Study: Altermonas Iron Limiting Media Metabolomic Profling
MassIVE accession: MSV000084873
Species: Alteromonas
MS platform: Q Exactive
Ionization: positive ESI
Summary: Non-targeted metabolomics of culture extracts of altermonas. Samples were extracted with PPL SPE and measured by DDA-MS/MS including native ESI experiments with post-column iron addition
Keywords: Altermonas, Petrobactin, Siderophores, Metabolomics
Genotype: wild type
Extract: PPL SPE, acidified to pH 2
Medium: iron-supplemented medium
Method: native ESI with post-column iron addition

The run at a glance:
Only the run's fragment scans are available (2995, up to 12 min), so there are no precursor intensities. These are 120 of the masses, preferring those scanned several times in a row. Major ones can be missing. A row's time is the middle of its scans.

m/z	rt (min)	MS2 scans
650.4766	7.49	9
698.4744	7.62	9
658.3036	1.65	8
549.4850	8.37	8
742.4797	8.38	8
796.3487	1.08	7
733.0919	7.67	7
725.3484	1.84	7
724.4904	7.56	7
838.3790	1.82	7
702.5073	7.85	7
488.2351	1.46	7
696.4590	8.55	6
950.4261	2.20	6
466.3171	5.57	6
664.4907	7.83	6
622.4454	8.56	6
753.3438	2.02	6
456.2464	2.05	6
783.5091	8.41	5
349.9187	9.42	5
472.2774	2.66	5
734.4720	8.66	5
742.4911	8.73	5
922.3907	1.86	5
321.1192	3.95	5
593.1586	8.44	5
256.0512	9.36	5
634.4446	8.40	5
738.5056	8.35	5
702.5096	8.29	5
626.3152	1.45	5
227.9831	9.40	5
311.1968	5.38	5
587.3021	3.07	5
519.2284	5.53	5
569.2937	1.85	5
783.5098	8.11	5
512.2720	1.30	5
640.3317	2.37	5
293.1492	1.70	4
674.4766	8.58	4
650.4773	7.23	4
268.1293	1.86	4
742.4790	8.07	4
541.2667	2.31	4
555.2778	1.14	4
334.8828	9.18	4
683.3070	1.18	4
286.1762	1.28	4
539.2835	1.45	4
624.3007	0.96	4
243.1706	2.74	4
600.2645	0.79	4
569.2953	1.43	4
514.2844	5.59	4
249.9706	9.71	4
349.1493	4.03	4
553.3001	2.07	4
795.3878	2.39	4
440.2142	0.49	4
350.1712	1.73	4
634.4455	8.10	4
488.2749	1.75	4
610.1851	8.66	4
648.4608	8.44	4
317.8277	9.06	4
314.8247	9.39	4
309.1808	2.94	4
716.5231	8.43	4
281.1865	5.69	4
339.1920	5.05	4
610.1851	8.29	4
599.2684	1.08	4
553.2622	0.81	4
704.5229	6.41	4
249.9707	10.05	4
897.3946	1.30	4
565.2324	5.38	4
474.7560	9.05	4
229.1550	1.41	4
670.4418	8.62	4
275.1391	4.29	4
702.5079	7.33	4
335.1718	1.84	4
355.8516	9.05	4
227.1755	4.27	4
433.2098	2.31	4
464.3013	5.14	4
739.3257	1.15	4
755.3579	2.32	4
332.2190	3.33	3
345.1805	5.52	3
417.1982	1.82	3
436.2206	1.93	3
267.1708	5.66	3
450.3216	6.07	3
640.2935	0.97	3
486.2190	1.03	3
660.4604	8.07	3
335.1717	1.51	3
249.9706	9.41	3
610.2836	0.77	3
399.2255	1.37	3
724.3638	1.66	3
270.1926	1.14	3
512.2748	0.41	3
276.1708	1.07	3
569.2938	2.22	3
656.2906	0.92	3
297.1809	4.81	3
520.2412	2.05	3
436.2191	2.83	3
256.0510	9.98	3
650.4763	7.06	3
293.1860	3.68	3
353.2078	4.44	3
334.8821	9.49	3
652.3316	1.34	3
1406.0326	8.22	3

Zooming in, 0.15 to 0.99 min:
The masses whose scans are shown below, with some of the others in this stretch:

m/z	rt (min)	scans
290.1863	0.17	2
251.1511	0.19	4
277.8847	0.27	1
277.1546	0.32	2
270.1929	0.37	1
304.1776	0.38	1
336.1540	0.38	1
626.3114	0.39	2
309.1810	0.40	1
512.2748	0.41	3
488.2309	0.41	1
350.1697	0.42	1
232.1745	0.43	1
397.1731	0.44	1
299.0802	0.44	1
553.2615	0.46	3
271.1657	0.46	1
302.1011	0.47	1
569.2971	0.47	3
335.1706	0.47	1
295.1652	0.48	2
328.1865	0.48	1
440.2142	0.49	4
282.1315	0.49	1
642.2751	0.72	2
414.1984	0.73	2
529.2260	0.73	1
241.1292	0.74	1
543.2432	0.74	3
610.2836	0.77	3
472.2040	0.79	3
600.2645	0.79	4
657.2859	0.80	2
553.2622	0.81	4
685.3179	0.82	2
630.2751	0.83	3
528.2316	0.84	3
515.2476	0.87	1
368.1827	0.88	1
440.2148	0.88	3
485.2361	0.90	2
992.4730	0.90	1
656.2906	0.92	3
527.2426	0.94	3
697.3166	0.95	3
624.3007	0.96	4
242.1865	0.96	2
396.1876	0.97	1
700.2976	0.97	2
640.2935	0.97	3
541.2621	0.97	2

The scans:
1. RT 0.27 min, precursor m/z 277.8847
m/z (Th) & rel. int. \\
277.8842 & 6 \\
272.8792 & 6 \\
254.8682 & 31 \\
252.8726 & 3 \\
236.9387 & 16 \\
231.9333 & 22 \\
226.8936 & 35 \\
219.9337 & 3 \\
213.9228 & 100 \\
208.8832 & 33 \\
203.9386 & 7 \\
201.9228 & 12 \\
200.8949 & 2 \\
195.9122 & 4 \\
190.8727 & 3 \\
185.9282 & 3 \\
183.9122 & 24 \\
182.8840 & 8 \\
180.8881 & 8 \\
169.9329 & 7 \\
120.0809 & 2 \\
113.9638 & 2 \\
Likely inorganic or metal-containing ion.

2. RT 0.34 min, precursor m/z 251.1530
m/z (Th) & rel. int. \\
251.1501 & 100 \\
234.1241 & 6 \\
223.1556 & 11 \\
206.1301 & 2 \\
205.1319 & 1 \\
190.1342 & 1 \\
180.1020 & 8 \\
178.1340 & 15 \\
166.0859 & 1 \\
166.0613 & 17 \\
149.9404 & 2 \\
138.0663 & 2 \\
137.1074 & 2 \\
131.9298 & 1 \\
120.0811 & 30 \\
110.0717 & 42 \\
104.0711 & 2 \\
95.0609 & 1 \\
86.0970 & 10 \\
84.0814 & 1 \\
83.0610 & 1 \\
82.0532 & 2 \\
C12H19N4O2+; most likely C12H18N4O2 as [M+H]+. No structure assigned.
Peaks: 86.0970 C5H12N+ (C7H7N3O2 lost) | 104.0711 C4H10NO2+ (C8H9N3 lost) | 110.0717 C5H8N3+ (C7H11NO2 lost) | 120.0811 C8H10N+ (C4H9N3O2 lost) | 137.1074 C8H13N2+ (C4H6N2O2 lost) | 138.0663 C6H8N3O+ (C6H11NO lost) | 166.0613 C7H8N3O2+ (C5H11N lost) | 178.1340 C10H16N3+ (C2H3NO2 lost) | 180.1020 C10H14NO2+ (C2H5N3 lost) | 223.1556 C11H19N4O+ (CO lost) | 234.1241 C12H16N3O2+ (NH3 lost) | 251.1501 C12H19N4O2+ precursor

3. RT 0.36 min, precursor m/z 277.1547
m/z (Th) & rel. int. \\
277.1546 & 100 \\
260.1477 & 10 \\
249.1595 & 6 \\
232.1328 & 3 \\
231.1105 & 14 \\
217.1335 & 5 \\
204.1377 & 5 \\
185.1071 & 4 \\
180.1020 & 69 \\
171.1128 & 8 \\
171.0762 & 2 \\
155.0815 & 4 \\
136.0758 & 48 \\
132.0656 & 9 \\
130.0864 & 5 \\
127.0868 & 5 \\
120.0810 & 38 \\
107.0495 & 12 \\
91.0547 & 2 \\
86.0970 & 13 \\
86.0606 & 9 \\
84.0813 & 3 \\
Ion formula probably C15H21N2O3+.
Peaks: 84.0813 C5H10N+ (C10H11NO3 lost) | 86.0606 C4H8NO+ (C11H13NO2 lost) | 86.0970 C5H12N+ (C10H9NO3 lost) | 107.0495 C7H7O+ (C8H14N2O2 lost) | 120.0810 C8H10N+ (C7H11NO3 lost) | 127.0868 C6H11N2O+ (C9H10O2 lost) | 130.0864 C6H12NO2+ (C9H9NO lost) | 132.0656 C5H10NO3+ (C10H11N lost) | 136.0758 C8H10NO+ (C7H11NO2 lost) | 155.0815 C7H11N2O2+ (C8H10O lost) | 171.1128 C8H15N2O2+ (C7H6O lost) | 180.1020 C10H14NO2+ (C5H7NO lost) | 185.1071 C12H13N2+ (C3H8O3 lost) | 204.1377 C13H18NO+ (C2H3NO2 lost) | 217.1335 C13H17N2O+ (C2H4O2 lost) | 232.1328 C14H18NO2+ (CH3NO lost) | 249.1595 C14H21N2O2+ (CO lost) | 277.1546 C15H21N2O3+ precursor

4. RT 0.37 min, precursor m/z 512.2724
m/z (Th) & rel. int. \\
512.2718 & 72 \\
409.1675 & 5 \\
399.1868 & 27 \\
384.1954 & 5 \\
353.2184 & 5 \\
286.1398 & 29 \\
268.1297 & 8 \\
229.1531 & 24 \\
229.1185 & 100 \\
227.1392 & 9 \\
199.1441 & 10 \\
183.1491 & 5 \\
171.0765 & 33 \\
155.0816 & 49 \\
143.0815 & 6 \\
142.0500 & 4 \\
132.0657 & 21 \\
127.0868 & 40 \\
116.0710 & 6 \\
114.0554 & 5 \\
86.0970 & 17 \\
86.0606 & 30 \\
C23H38N5O8+; most likely C23H37N5O8 as [M+H]+. No structure assigned.
Peaks: 86.0606 C4H8NO+ | 86.0970 C5H12N+ | 114.0554 C5H8NO2+ | 116.0710 C5H10NO2+ | 127.0868 C6H11N2O+ | 132.0657 C5H10NO3+ | 142.0500 C6H8NO3+ | 143.0815 C6H11N2O2+ | 155.0816 C7H11N2O2+ | 171.0765 C7H11N2O3+ | 183.1491 C10H19N2O+ | 199.1441 C10H19N2O2+ | 227.1392 C11H19N2O3+ | 229.1185 C10H17N2O4+ | 268.1297 C12H18N3O4+ | 286.1398 C12H20N3O5+ | 399.1868 C17H27N4O7+ (C6H11NO lost) | 512.2718 C23H38N5O8+ precursor

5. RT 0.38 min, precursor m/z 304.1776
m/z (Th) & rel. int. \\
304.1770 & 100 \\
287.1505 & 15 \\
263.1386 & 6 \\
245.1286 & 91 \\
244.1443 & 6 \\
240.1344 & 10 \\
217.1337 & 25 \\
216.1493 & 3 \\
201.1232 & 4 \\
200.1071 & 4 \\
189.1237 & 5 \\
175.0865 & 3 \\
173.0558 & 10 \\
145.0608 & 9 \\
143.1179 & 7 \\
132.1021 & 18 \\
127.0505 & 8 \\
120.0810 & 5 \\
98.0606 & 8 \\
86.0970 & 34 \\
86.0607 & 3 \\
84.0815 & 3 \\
[M+H]+ of C15H21N5O2; a weak lead is N=C(N)NCCCC1NC(=O)C(Cc2ccccc2)NC1=O or something close to it. Class: Carboxylic acids and derivatives.
Peaks: 86.0970 C5H12N+ | 98.0606 C5H8NO+ | 120.0810 C8H10N+ (C7H12N4O2 lost) | 127.0505 C5H7N2O2+ (C10H15N3 lost) | 132.1021 C6H14NO2+ (C9H8N4 lost) | 143.1179 C7H15N2O+ (C8H7N3O lost) | 200.1071 C13H14NO+ (C2H8N4O lost) | 217.1337 C13H17N2O+ (C2H5N3O lost) | 244.1443 C14H18N3O+ (CH4N2O lost) | 245.1286 C14H17N2O2+ (CH5N3 lost) | 287.1505 C15H19N4O2+ (NH3 lost) | 304.1770 C15H22N5O2+ precursor
Candidates for C15H21N5O2 [M+H]+, with the chance of each: N=C(N)NCCCC1NC(=O)C(Cc2ccccc2)NC1=O: 0.42 | none of these: 0.58

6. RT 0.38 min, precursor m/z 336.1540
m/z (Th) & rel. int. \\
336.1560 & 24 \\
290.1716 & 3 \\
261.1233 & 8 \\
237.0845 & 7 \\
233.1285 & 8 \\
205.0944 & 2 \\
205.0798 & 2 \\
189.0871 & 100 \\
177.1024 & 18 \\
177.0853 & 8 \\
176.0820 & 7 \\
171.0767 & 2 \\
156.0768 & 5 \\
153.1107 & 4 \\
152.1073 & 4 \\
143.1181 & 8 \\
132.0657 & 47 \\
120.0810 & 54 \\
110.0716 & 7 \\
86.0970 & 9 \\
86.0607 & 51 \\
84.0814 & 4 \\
C16H22N3O5+; most likely C16H21N3O5 as [M+H]+. No structure assigned. Class: Carboxylic acids and derivatives.
Peaks: 86.0607 C4H8NO+ | 86.0970 C5H12N+ | 110.0716 C5H8N3+ | 120.0810 C8H10N+ | 132.0657 C5H10NO3+ | 143.1181 C7H15N2O+ (C9H7NO4 lost) | 152.1073 C9H14NO+ (C7H8N2O4 lost) | 156.0768 C6H10N3O2+ (C10H12O3 lost) | 176.0820 C9H10N3O+ (C7H12O4 lost) | 177.1024 C10H13N2O+ (C6H9NO4 lost) | 189.0871 C7H13N2O4+ (C9H9NO lost) | 233.1285 C13H17N2O2+ (C3H5NO3 lost) | 261.1233 C14H17N2O3+ (C2H5NO2 lost) | 336.1560 C16H22N3O5+ precursor
Candidates for C16H21N3O5 [M+H]+, with the chance of each: NC(Cc1ccccc1)C(=O)NCC(=O)N1CC(O)CC1C(=O)O (in silico): 0.21 | none of these: 0.79

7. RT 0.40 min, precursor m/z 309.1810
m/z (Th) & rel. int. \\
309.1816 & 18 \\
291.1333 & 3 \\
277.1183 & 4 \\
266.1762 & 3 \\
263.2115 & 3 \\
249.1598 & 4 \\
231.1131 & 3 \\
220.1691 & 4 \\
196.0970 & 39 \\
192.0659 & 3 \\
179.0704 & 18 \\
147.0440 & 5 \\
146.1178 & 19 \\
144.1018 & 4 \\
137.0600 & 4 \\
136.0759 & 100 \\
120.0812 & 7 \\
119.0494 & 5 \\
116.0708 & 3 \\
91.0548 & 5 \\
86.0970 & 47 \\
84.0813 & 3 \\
C16H25N2O4+; most likely C16H24N2O4 as [M+H]+. No structure assigned. Class: Carboxylic acids and derivatives.
Peaks: 86.0970 C5H12N+ | 91.0548 C7H7+ | 119.0494 C8H7O+ (C8H18N2O3 lost) | 120.0812 C8H10N+ (C8H15NO4 lost) | 136.0759 C8H10NO+ (C8H15NO3 lost) | 137.0600 C8H9O2+ (C8H16N2O2 lost) | 146.1178 C7H16NO2+ (C9H9NO2 lost) | 147.0440 C9H7O2+ (C7H18N2O2 lost) | 179.0704 C10H11O3+ (C6H14N2O lost) | 196.0970 C10H14NO3+ (C6H11NO lost) | 220.1691 C14H22NO+ (C2H3NO3 lost) | 309.1816 C16H25N2O4+ precursor

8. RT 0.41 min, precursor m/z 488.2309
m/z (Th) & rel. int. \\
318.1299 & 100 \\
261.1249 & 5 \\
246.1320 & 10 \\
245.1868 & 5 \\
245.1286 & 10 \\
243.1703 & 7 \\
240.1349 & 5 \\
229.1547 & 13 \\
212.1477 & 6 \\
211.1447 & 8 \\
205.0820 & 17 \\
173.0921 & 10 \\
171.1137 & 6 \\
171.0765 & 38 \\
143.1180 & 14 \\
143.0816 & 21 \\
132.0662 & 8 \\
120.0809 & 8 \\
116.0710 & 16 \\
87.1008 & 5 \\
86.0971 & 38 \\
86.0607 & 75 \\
Fragments with one fitting formula: 173.0921 C7H13N2O3+, 171.0765 C7H11N2O3+, 143.1180 C7H15N2O+, 143.0816 C6H11N2O2+, 132.0662 C5H10NO3+, 120.0809 C8H10N+, 116.0710 C5H10NO2+, 86.0971 C5H12N+, 86.0607 C4H8NO+. Commonly read as 86.0971 (leucine or isoleucine immonium), though other structures fit. No confident formula. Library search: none.

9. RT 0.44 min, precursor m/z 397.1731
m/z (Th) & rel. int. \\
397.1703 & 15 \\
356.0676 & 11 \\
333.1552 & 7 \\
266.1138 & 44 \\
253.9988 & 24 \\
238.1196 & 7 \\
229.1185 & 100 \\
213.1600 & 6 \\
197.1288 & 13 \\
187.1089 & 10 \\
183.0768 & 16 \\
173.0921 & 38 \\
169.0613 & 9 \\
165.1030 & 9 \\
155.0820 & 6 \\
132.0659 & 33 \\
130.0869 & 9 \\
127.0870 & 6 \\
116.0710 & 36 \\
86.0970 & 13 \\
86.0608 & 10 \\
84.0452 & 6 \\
Fragments with one fitting formula: 173.0921 C7H13N2O3+, 169.0613 C7H9N2O3+, 165.1030 C9H13N2O+, 155.0820 C7H11N2O2+, 132.0659 C5H10NO3+, 130.0869 C6H12NO2+, 127.0870 C6H11N2O+, 116.0710 C5H10NO2+, 86.0970 C5H12N+. No confident formula. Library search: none.

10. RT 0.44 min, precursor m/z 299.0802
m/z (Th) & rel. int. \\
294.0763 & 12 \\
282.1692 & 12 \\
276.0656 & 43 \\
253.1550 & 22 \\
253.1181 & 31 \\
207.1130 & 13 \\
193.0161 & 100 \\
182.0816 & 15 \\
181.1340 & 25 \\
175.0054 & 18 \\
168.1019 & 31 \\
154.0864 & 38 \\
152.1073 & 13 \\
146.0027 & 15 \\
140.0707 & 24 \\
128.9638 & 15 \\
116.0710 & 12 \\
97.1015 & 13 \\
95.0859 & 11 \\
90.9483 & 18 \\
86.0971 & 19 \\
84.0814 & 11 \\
Likely iron adduct ion: FeC12H21NO4+.

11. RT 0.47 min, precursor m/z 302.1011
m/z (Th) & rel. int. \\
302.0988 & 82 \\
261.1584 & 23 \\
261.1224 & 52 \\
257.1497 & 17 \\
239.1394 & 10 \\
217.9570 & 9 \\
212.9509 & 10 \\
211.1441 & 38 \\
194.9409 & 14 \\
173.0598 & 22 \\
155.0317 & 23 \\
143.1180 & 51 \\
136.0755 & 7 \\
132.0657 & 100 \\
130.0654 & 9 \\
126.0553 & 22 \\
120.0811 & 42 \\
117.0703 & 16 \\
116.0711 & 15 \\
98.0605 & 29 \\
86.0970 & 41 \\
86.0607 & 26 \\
Fragments with one fitting formula: 143.1180 C7H15N2O+, 136.0755 C8H10NO+, 132.0657 C5H10NO3+, 130.0654 C9H8N+, 126.0553 C6H8NO2+, 120.0811 C8H10N+, 117.0703 C9H9+, 116.0711 C5H10NO2+, 98.0605 C5H8NO+, 86.0970 C5H12N+, 86.0607 C4H8NO+. Commonly read as 120.0811 (phenylalanine immonium), 86.0970 (leucine or isoleucine immonium), though other structures fit. No confident formula. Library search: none.

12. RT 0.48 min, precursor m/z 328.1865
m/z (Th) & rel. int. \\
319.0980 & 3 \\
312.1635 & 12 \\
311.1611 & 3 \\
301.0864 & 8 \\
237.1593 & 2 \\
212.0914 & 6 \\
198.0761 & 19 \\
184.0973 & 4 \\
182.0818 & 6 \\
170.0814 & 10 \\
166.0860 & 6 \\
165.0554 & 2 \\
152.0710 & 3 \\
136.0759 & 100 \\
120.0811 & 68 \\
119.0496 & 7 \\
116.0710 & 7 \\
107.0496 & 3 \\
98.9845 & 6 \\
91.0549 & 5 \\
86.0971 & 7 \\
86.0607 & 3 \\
Ion formula probably C15H26N3O5+.
Peaks: 86.0971 C5H12N+ | 91.0549 C7H7+ | 116.0710 C5H10NO2+ | 119.0496 C8H7O+ | 120.0811 C8H10N+ | 136.0759 C8H10NO+ (C7H16N2O4 lost) | 166.0860 C9H12NO2+ (C6H14N2O3 lost) | 170.0814 C8H12NO3+ (C7H14N2O2 lost) | 182.0818 C9H12NO3+ (C6H14N2O2 lost) | 198.0761 C9H12NO4+ (C6H14N2O lost) | 212.0914 C10H14NO4+ (C5H12N2O lost)

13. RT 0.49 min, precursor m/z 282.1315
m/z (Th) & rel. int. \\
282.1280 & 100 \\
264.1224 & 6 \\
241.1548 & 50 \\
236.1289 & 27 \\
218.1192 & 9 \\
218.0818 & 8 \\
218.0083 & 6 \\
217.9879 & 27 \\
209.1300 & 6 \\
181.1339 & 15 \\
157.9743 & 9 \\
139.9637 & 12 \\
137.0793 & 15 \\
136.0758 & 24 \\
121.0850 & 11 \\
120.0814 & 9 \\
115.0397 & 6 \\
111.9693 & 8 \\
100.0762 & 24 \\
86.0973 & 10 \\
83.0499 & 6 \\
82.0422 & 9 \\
Fragments with one fitting formula: 120.0814 C8H10N+, 115.0397 C5H7O3+, 100.0762 C5H10NO+, 83.0499 C5H7O+. Commonly read as 120.0814 (phenylalanine immonium), though other structures fit. No confident formula. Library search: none.

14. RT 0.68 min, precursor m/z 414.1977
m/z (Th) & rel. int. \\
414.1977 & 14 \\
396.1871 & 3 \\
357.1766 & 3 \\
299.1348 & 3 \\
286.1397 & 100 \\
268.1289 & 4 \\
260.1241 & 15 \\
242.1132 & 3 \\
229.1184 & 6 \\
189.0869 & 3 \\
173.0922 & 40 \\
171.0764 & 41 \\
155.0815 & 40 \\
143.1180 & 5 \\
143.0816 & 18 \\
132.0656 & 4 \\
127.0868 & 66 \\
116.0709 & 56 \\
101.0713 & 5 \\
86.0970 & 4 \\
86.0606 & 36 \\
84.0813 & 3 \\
C17H28N5O7+; most likely C17H27N5O7 as [M+H]+. No structure assigned.
Peaks: 86.0606 C4H8NO+ | 101.0713 C4H9N2O+ | 116.0709 C5H10NO2+ | 127.0868 C6H11N2O+ | 143.0816 C6H11N2O2+ | 143.1180 C7H15N2O+ | 155.0815 C7H11N2O2+ | 171.0764 C7H11N2O3+ | 173.0922 C7H13N2O3+ | 229.1184 C10H17N2O4+ (C7H11N3O3 lost) | 260.1241 C10H18N3O5+ (C7H10N2O2 lost) | 268.1289 C12H18N3O4+ (C5H10N2O3 lost) | 286.1397 C12H20N3O5+ (C5H8N2O2 lost) | 414.1977 C17H28N5O7+ precursor

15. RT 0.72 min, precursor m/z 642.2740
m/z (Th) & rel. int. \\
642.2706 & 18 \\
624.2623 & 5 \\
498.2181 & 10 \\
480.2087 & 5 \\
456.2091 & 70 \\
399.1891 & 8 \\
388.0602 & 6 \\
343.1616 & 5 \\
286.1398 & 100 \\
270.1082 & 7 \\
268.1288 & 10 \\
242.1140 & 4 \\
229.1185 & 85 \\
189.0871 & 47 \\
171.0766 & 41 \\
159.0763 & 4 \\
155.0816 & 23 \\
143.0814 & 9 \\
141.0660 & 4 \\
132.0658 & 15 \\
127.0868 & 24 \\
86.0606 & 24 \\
C26H40N7O12+; most likely C26H39N7O12 as [M+H]+. No structure assigned.
Peaks: 86.0606 C4H8NO+ | 127.0868 C6H11N2O+ | 132.0658 C5H10NO3+ | 143.0814 C6H11N2O2+ | 155.0816 C7H11N2O2+ | 171.0766 C7H11N2O3+ | 189.0871 C7H13N2O4+ | 229.1185 C10H17N2O4+ | 268.1288 C12H18N3O4+ | 270.1082 C11H16N3O5+ | 286.1398 C12H20N3O5+ | 624.2623 C26H38N7O11+ (H2O lost) | 642.2706 C26H40N7O12+ precursor

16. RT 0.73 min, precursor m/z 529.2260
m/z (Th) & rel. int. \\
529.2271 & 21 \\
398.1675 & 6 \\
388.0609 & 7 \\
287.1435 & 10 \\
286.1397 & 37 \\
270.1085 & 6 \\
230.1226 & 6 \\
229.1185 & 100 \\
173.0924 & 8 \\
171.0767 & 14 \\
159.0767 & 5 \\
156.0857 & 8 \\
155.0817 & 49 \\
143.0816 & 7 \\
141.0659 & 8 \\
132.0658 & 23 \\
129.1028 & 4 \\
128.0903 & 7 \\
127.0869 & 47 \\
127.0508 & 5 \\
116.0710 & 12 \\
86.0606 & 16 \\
Fragments with one fitting formula: 173.0924 C7H13N2O3+, 171.0767 C7H11N2O3+, 155.0817 C7H11N2O2+, 143.0816 C6H11N2O2+, 141.0659 C6H9N2O2+, 132.0658 C5H10NO3+, 127.0869 C6H11N2O+, 116.0710 C5H10NO2+, 86.0606 C4H8NO+. Ranked ion formulas (unconfirmed): C21H33N6O10+, score 0.16. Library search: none.

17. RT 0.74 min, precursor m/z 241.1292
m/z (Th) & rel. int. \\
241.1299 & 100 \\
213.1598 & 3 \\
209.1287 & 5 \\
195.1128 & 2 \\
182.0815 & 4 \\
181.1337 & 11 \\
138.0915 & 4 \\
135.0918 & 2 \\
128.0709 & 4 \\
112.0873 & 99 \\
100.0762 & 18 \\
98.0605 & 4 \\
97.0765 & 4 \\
C10H17N4O3+; most likely C10H16N4O3 as [M+H]+. No structure assigned.
Peaks: 100.0762 C5H10NO+ (C5H7N3O2 lost) | 112.0873 C5H10N3+ (C5H7NO3 lost) | 241.1299 C10H17N4O3+ precursor

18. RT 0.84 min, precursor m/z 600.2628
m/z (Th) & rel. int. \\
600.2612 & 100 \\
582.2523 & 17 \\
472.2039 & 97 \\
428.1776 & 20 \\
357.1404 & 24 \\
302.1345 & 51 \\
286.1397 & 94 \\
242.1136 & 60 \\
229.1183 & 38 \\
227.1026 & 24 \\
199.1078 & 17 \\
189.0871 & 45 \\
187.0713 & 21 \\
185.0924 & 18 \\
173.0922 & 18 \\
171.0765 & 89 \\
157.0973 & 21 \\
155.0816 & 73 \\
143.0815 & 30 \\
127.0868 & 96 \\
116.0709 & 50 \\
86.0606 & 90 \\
C24H38N7O11+; most likely C24H37N7O11 as [M+H]+. No structure assigned. Class: Carboxylic acids and derivatives.
Peaks: 86.0606 C4H8NO+ | 116.0709 C5H10NO2+ | 127.0868 C6H11N2O+ | 143.0815 C6H11N2O2+ | 155.0816 C7H11N2O2+ | 157.0973 C7H13N2O2+ | 171.0765 C7H11N2O3+ | 173.0922 C7H13N2O3+ | 185.0924 C8H13N2O3+ | 187.0713 C7H11N2O4+ | 189.0871 C7H13N2O4+ | 199.1078 C9H15N2O3+ | 227.1026 C10H15N2O4+ | 229.1183 C10H17N2O4+ | 242.1136 C10H16N3O4+ | 286.1397 C12H20N3O5+ | 302.1345 C12H20N3O6+ | 428.1776 C17H26N5O8+ (C7H12N2O3 lost) | 472.2039 C19H30N5O9+ (C5H8N2O2 lost) | 582.2523 C24H36N7O10+ (H2O lost) | 600.2612 C24H38N7O11+ precursor

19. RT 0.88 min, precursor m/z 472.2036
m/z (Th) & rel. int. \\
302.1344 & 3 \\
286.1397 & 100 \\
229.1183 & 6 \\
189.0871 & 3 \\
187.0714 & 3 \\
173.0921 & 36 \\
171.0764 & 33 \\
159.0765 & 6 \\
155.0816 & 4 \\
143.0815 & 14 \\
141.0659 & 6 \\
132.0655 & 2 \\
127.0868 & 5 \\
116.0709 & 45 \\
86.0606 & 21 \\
C19H30N5O9+; most likely C19H29N5O9 as [M+H]+. No structure assigned. Class: Carboxylic acids and derivatives.
Peaks: 86.0606 C4H8NO+ | 116.0709 C5H10NO2+ | 127.0868 C6H11N2O+ | 141.0659 C6H9N2O2+ | 143.0815 C6H11N2O2+ | 155.0816 C7H11N2O2+ | 159.0765 C6H11N2O3+ | 171.0764 C7H11N2O3+ | 173.0921 C7H13N2O3+ | 229.1183 C10H17N2O4+ | 286.1397 C12H20N3O5+ (C7H10N2O4 lost)
Candidates for C19H29N5O9 [M+H]+, with the chance of each: NCC(=O)NC(CCC(=O)O)C(=O)N1CC(O)CC1C(=O)NCC(=O)N1CCCC1C(=O)O (in silico): 0.16 | none of these: 0.84

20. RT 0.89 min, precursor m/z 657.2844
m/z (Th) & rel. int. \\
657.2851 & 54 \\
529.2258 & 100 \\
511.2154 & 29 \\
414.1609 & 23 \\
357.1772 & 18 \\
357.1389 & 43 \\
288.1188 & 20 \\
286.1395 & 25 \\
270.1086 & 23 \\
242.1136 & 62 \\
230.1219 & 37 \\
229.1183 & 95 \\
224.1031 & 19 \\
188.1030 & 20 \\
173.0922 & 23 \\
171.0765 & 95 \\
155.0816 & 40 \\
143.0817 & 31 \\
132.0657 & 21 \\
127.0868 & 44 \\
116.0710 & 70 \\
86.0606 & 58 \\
Fragments with one fitting formula: 173.0922 C7H13N2O3+, 171.0765 C7H11N2O3+, 155.0816 C7H11N2O2+, 143.0817 C6H11N2O2+, 132.0657 C5H10NO3+, 127.0868 C6H11N2O+, 116.0710 C5H10NO2+, 86.0606 C4H8NO+. No confident formula. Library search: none.

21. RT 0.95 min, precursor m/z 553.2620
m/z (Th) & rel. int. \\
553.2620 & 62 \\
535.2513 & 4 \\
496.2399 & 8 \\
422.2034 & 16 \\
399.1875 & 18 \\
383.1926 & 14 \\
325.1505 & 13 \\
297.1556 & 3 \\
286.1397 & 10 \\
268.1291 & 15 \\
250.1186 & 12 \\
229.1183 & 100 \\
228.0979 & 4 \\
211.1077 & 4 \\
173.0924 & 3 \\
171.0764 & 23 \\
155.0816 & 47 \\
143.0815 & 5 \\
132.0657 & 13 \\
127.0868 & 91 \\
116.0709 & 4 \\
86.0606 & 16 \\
[M+H]+ of C24H36N6O9; a weak lead is NCC(=O)N1CCCC1C(=O)N1CC(O)CC1C(=O)NCC(=O)N1CCCC1C(=O)N1CC(O)CC1C(=O)O or something close to it. Class: Carboxylic acids and derivatives.
Peaks: 86.0606 C4H8NO+ | 127.0868 C6H11N2O+ | 132.0657 C5H10NO3+ | 143.0815 C6H11N2O2+ | 155.0816 C7H11N2O2+ | 171.0764 C7H11N2O3+ | 228.0979 C9H14N3O4+ | 229.1183 C10H17N2O4+ | 250.1186 C12H16N3O3+ | 268.1291 C12H18N3O4+ | 286.1397 C12H20N3O5+ | 383.1926 C17H27N4O6+ (C7H10N2O3 lost) | 399.1875 C17H27N4O7+ (C7H10N2O2 lost) | 422.2034 C19H28N5O6+ (C5H9NO3 lost) | 496.2399 C22H34N5O8+ (C2H3NO lost) | 535.2513 C24H35N6O8+ (H2O lost) | 553.2620 C24H37N6O9+ precursor

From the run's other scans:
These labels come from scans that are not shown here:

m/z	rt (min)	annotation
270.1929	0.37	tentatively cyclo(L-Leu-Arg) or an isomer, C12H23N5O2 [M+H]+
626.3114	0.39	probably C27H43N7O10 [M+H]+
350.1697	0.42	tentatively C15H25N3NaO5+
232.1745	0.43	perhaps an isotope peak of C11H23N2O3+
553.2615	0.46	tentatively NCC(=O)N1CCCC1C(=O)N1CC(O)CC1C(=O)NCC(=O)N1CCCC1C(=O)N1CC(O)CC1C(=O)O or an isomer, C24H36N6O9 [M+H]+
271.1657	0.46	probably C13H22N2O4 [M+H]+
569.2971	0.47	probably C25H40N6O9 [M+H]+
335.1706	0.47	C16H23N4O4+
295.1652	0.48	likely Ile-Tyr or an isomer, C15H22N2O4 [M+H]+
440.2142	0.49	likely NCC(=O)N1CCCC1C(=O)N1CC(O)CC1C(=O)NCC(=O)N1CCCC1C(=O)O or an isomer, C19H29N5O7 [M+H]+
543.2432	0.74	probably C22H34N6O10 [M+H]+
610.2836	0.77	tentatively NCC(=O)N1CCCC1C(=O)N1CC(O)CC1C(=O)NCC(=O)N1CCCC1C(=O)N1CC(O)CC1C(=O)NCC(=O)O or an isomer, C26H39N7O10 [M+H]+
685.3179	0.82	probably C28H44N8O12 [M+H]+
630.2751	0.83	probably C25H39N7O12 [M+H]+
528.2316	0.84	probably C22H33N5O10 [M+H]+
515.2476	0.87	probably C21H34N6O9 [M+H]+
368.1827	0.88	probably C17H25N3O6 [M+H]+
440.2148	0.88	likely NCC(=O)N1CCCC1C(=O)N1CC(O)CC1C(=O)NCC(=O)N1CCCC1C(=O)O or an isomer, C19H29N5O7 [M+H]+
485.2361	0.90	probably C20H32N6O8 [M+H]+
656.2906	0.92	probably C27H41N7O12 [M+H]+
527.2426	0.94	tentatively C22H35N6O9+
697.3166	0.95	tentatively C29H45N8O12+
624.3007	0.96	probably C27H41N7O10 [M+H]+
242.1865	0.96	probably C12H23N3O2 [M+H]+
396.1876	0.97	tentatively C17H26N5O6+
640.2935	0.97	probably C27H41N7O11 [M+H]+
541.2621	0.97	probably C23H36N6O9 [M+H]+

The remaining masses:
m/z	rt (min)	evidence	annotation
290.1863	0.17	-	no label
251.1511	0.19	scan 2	probably C12H18N4O2 [M+H]+
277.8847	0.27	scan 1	probably an inorganic or metal-containing ion
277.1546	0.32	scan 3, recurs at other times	tentatively C15H21N2O3+ (perhaps background, or a peak's tail)
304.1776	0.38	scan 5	tentatively N=C(N)NCCCC1NC(=O)C(Cc2ccccc2)NC1=O or an isomer, C15H21N5O2 [M+H]+
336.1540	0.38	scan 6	probably C16H21N3O5 [M+H]+
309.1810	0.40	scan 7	probably C16H24N2O4 [M+H]+
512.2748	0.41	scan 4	probably C23H37N5O8 [M+H]+
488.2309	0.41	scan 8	no label
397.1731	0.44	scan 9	no label
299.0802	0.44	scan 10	probably an iron adduct ion
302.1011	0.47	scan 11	no label
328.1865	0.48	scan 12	tentatively C15H26N3O5+
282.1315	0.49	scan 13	no label
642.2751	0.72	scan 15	probably C26H39N7O12 [M+H]+
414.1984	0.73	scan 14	probably C17H27N5O7 [M+H]+
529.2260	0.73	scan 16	no label
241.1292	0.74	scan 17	probably C10H16N4O3 [M+H]+
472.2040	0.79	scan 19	probably C19H29N5O9 [M+H]+
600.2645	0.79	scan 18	probably C24H37N7O11 [M+H]+
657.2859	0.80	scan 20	no label
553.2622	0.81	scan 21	tentatively NCC(=O)N1CCCC1C(=O)N1CC(O)CC1C(=O)NCC(=O)N1CCCC1C(=O)N1CC(O)CC1C(=O)O or an isomer, C24H36N6O9 [M+H]+
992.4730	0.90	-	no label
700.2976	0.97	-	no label